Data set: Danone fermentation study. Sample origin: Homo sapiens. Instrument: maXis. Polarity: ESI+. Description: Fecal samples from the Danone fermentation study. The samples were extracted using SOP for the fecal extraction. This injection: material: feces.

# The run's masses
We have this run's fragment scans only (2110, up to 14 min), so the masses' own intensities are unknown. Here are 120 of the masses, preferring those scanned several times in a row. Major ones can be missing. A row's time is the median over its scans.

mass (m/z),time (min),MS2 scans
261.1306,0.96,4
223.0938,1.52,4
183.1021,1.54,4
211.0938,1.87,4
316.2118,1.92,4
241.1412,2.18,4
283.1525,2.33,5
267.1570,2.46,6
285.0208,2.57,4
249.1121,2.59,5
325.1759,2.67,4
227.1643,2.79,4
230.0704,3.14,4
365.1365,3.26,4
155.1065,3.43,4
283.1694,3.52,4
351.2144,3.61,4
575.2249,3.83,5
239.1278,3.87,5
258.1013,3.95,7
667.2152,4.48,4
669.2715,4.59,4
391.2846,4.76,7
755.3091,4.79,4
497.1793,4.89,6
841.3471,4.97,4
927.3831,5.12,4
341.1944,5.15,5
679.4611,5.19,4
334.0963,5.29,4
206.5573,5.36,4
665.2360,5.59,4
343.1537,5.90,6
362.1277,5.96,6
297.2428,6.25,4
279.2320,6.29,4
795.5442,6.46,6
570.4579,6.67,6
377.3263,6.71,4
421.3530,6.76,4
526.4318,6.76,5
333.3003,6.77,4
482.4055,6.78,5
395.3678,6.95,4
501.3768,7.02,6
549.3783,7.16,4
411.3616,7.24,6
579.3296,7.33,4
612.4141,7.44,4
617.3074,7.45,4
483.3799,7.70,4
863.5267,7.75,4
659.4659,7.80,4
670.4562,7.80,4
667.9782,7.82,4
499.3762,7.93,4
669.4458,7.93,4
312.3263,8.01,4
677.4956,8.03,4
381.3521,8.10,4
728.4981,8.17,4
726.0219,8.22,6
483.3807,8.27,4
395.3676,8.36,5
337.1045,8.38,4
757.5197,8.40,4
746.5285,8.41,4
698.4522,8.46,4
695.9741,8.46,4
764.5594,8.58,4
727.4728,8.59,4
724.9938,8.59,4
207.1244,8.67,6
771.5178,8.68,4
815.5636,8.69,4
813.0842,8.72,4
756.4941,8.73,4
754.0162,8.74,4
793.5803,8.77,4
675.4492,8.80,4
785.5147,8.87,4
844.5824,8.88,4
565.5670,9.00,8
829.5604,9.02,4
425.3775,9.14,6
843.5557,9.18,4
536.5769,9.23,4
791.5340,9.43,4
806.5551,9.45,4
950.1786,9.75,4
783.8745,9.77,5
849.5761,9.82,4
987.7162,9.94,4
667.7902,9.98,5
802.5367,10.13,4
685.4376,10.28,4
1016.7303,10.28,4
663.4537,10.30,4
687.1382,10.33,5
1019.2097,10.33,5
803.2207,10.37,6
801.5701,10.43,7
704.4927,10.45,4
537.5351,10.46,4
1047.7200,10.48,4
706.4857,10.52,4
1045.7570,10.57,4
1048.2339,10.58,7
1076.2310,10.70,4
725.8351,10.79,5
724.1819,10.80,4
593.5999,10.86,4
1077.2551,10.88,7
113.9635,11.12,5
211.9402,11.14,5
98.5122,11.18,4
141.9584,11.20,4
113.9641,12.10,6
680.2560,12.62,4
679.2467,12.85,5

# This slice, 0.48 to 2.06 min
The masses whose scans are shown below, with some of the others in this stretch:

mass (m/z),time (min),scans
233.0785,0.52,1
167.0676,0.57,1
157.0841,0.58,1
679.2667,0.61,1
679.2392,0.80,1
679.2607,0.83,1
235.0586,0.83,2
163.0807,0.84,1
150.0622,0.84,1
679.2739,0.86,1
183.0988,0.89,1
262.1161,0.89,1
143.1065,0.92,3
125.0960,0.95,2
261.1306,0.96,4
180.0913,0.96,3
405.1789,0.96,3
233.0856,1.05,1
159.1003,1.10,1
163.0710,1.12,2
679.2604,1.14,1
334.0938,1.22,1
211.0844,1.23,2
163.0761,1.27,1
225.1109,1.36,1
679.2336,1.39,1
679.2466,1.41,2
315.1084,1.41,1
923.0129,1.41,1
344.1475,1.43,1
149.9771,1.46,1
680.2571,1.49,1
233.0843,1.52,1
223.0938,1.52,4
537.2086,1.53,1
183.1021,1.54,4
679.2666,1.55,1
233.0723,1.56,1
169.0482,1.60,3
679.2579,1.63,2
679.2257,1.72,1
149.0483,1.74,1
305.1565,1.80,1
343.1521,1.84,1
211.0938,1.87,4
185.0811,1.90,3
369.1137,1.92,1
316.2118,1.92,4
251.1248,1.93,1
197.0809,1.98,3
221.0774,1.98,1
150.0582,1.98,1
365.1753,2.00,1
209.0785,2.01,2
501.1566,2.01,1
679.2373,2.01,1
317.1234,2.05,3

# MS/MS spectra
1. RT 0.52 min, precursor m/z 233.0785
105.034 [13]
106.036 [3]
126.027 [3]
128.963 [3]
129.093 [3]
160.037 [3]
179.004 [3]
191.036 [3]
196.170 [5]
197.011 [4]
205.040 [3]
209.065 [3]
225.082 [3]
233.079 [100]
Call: Tentative composition C11H14NaO4+. A better scan would help confirm this.

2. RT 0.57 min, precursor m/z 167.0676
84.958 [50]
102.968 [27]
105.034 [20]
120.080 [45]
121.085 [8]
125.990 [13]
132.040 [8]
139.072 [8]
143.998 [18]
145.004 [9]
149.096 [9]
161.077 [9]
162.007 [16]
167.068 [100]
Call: Likely inorganic or metal-containing ion. A better scan would help confirm this. Confidence 0.72.

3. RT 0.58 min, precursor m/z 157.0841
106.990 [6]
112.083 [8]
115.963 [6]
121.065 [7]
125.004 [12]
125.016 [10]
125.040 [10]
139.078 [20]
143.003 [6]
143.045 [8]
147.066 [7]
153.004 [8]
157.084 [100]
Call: Tentative composition C6H14NaO3+. This spectrum alone may not be enough to confirm it.

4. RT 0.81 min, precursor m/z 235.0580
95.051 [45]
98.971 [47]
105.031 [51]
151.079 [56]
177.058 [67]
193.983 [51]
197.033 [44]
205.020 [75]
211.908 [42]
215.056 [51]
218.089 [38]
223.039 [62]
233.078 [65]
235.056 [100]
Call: Tentative composition C10H12NaO5+. This ion alone may not settle the call.

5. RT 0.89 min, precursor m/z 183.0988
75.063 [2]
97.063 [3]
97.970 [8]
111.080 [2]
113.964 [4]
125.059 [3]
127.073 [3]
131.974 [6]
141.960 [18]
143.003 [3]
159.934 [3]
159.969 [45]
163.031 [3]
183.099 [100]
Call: Likely inorganic or metal-containing ion. Confidence 0.80.

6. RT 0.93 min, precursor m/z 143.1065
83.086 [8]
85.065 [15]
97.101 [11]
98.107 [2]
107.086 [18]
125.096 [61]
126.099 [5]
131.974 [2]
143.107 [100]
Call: Likely formula C8H14O2 ([M+H]+, ion C8H15O2+). Confidence 0.77.
Fragment ions: 143.107 C8H15O2+ precursor; 125.096 C8H13O+ loss of H2O; 107.086 C8H11+ loss of 2 H2O; 97.101 C7H13+ loss of CH2O2; 85.065 C5H9O+ loss of C3H6O; 83.086 C6H11+ loss of C2H4O2

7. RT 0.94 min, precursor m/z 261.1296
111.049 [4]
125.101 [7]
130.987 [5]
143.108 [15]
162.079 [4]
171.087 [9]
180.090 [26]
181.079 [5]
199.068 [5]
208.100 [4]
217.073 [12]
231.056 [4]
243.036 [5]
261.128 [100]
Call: Fragments with one fitting formula: 171.087 C6H11N4O2+. No confident formula. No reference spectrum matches.

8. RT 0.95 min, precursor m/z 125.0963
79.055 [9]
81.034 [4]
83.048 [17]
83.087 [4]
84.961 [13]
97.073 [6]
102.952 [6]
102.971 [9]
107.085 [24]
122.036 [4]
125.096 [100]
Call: Likely formula C8H12O ([M+H]+, ion C8H13O+). Confidence 0.82.
Possible structures for C8H12O [M+H]+ (probability): 3-propan-2-ylidenecyclopentan-1-one, CC(C)=C1CCC(=O)C1 0.05; 3,5-Dimethyl-2-cyclohexen-1-one, CC1=CC(=O)CC(C)C1 0.04; 2,4-dimethylcyclohex-2-en-1-one, CC1=CC(C)CCC1=O 0.04; 1-(5-methylcyclopenten-1-yl)ethanone, CC(=O)C1=CCCC1C 0.03; 2,3-Dimethyl-2-cyclohexen-1-one, CC1=C(C)C(=O)CCC1 0.03; none of these 0.81
Fragment ions: 125.096 C8H13O+ precursor; 107.085 C8H11+ loss of H2O; 83.048 C5H7O+ loss of C3H6; 81.034 C5H5O+ loss of C3H8; 79.055 C6H7+ loss of C2H6O

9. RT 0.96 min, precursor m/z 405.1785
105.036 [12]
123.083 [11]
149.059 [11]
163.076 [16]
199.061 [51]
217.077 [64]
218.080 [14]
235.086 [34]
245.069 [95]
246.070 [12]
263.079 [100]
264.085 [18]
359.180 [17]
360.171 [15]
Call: Tentative composition C24H25N2O4+. A better scan would help confirm this.

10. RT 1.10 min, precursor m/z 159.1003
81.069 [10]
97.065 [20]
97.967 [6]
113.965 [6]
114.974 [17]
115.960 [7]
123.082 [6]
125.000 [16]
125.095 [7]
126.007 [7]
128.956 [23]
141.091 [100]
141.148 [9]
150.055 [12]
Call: Fragments with one fitting formula: 141.091 C8H13O2+, 97.065 C6H9O+, 81.069 C6H9+. No confident formula. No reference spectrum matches.

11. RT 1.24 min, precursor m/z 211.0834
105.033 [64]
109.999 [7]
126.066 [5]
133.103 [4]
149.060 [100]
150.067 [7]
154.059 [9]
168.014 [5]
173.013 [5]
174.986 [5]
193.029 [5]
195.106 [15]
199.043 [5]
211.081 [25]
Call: Tentative composition C8H11N4O3+. This spectrum alone may not be enough to confirm it.

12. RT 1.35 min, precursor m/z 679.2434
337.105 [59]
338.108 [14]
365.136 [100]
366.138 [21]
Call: Likely formula C35H34N8O5S ([M+H]+, ion C35H35N8O5S+). A better scan would help confirm this. Confidence 0.75.
Possible structures for C35H34N8O5S [M+H]+ (probability): [C-]#[N+]C(=Cc1cc2c(s1)-c1ccc(N(C)CCOC(=O)NCc3ccc(COc4nc(N)nc5nc[nH]c45)cc3)cc1C2(C)C)C(=O)OC 0.22; COC(=O)C(C#N)=Cc1cc2c(s1)-c1ccc(N(C)CCOC(=O)NCc3ccc(COc4nc(N)nc5nc[nH]c45)cc3)cc1C2(C)C 0.08; none of these 0.70

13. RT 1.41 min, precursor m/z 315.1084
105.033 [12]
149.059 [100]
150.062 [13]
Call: Candidate ion formulas, none certain: C15H15N4O4+ 0.37. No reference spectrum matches.

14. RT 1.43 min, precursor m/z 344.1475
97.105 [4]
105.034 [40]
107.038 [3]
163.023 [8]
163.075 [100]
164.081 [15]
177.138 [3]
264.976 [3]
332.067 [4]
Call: Tentative composition C19H22NO5+. A better scan would help confirm this. Confidence 0.84.
Fragment ions: 163.075 C10H11O2+; 105.034 C7H5O+

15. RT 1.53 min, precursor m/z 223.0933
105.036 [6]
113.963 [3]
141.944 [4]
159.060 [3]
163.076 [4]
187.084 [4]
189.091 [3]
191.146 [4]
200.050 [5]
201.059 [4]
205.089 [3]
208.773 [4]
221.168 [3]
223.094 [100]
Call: Tentative composition C10H16NaO4+. A better scan would help confirm this.

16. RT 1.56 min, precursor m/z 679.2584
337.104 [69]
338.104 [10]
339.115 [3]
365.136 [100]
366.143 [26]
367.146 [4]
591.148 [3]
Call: Candidate ion formulas, none certain: C27H44N4O14P+ 0.09. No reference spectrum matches.

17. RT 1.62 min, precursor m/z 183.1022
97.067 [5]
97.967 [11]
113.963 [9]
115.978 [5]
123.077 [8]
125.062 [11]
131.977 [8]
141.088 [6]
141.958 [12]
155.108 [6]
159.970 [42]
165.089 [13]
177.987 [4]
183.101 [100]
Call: Composition C10H15O3+; not identified further. A better scan would help confirm this.

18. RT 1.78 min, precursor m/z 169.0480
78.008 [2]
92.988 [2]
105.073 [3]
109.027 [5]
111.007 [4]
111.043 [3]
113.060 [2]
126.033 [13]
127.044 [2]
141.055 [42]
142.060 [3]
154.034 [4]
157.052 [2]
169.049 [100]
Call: Precursor loses C2H4O2 to 109.027. Fragments with one fitting formula: 111.007 C5H3O3+. No confident formula. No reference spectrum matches.

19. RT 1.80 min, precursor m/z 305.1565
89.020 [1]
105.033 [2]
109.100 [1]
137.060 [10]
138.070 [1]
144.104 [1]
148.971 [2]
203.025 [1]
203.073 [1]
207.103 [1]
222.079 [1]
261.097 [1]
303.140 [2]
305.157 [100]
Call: Composition C12H26NaO7+; not identified further. This ion alone may not settle the call.

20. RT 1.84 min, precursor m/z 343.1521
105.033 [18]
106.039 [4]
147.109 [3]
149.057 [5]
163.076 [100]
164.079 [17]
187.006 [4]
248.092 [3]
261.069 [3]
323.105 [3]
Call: Tentatively Di(propylene glycol) dibenzoate, CC(COCC(C)OC(=O)c1ccccc1)OC(=O)c1ccccc1 or a related isomer (C20H22O5, [M+H]+). A better scan would help confirm this. Confidence 0.68.
Possible structures for C20H22O5 [M+H]+ (probability): Di(propylene glycol) dibenzoate, CC(COCC(C)OC(=O)c1ccccc1)OC(=O)c1ccccc1 0.39; 2-(2-benzoyloxypropoxy)propyl benzoate, CC(COC(=O)c1ccccc1)OCC(C)OC(=O)c1ccccc1 0.08; 3-(3-benzoyloxypropoxy)propyl benzoate, O=C(OCCCOCCCOC(=O)c1ccccc1)c1ccccc1 0.07; none of these 0.46
Fragment ions: 163.076 C10H11O2+; 105.033 C7H5O+

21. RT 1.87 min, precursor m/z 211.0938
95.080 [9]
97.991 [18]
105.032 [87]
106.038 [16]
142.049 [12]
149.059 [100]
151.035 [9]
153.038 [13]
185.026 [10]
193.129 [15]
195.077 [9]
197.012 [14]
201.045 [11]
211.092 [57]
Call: Tentative composition C9H16NaO4+. A better scan would help confirm this.

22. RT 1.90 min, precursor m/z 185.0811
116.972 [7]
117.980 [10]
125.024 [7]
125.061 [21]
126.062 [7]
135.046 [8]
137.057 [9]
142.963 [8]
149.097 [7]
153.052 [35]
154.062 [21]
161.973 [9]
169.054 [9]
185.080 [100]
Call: Composition C9H13O4+; not identified further.

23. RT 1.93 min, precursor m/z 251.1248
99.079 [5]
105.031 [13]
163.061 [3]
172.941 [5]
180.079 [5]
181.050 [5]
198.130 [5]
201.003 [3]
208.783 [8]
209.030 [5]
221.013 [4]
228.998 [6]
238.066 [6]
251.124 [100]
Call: Tentative composition C12H20NaO4+. A better scan would help confirm this.

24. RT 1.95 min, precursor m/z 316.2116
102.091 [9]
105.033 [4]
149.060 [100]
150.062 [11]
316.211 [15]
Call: Tentative composition C16H30NO5+. A better scan would help confirm this. Confidence 0.86.
Fragment ions: 316.211 C16H30NO5+ precursor; 149.060 C9H9O2+; 105.033 C7H5O+; 102.091 C5H12NO+

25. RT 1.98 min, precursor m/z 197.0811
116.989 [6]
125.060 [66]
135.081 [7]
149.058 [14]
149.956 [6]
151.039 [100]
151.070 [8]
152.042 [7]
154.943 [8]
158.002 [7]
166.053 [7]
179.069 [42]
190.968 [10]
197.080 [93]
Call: Likely formula C10H12O4 ([M+H]+, ion C10H13O4+). Confidence 0.93. Class: Organooxygen compounds. A better scan would help confirm this.
Possible structures for C10H12O4 [M+H]+ (probability): beta-Hydroxypropiovanillone, COc1cc(C(=O)CCO)ccc1O 0.11; none of these 0.89
Fragment ions: 197.080 C10H13O4+ precursor; 151.039 C8H7O3+ loss of C2H6O; 125.060 C7H9O2+ loss of C3H4O2

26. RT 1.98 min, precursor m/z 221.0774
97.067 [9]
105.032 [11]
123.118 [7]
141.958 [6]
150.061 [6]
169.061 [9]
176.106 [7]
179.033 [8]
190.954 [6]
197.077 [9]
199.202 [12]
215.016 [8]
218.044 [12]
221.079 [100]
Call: Tentative composition C10H14NaO4+. A better scan would help confirm this.

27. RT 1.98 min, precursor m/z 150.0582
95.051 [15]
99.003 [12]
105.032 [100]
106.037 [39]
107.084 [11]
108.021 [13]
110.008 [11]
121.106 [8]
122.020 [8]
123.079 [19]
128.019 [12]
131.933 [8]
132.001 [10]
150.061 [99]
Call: Tentative composition C5H12NO2S+. A better scan would help confirm this.

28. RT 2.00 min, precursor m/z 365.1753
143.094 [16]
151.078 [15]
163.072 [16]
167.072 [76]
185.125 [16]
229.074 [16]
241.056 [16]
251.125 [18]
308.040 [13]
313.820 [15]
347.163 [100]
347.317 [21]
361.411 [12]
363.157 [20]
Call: No confident formula. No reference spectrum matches.

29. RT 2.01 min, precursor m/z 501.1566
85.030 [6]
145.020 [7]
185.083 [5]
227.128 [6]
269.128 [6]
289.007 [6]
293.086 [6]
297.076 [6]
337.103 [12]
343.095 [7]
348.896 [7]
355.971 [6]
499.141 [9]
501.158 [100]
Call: Tentative composition C20H30NaO13+. A better scan would help confirm this.

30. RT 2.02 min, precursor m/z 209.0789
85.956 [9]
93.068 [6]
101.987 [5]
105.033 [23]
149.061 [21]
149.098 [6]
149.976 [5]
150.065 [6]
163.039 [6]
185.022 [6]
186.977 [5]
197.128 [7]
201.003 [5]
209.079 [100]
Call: Tentative composition C9H14NaO4+. A better scan would help confirm this.

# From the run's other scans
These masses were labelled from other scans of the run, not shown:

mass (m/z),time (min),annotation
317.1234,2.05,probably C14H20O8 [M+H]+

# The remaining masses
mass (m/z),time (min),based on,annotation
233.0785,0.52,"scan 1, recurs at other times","tentatively C11H14NaO4+ (perhaps background, or a peak's tail)"
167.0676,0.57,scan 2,probably an inorganic or metal-containing ion
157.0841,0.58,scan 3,tentatively C6H14NaO3+
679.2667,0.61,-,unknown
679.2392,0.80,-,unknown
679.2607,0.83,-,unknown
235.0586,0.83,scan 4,tentatively C10H12NaO5+
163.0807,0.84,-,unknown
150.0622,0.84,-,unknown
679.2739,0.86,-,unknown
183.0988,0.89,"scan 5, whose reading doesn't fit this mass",unknown
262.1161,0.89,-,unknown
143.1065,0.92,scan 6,probably C8H14O2 [M+H]+
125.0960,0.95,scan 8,probably C8H12O [M+H]+
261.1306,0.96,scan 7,unknown
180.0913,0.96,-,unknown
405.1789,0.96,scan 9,tentatively C24H25N2O4+
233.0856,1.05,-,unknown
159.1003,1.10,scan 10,unknown
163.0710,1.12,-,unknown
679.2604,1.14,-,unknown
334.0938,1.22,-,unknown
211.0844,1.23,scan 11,tentatively C8H11N4O3+
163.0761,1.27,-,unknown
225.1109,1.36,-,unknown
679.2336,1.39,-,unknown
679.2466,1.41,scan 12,probably C35H34N8O5S [M+H]+
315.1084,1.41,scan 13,unknown
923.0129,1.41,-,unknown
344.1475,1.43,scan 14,tentatively C19H22NO5+
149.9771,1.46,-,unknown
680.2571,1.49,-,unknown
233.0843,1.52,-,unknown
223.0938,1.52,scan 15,tentatively C10H16NaO4+
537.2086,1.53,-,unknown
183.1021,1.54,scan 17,probably C10H15O3+
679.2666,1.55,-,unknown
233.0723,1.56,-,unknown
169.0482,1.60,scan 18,unknown
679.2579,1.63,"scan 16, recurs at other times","unknown (perhaps background, or a peak's tail)"
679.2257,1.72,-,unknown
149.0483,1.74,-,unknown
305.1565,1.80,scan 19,probably C12H26NaO7+
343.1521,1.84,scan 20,"tentatively Di(propylene glycol) dibenzoate or an isomer, C20H22O5 [M+H]+, usually a lab contaminant"
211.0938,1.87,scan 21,tentatively C9H16NaO4+
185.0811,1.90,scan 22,probably C9H13O4+
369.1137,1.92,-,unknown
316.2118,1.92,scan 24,tentatively C16H30NO5+
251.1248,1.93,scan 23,tentatively C12H20NaO4+
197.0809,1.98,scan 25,probably C10H12O4 [M+H]+
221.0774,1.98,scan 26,tentatively C10H14NaO4+
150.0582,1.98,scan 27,tentatively C5H12NO2S+
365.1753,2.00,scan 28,unknown
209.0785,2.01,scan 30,tentatively C9H14NaO4+
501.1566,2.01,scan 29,tentatively C20H30NaO13+
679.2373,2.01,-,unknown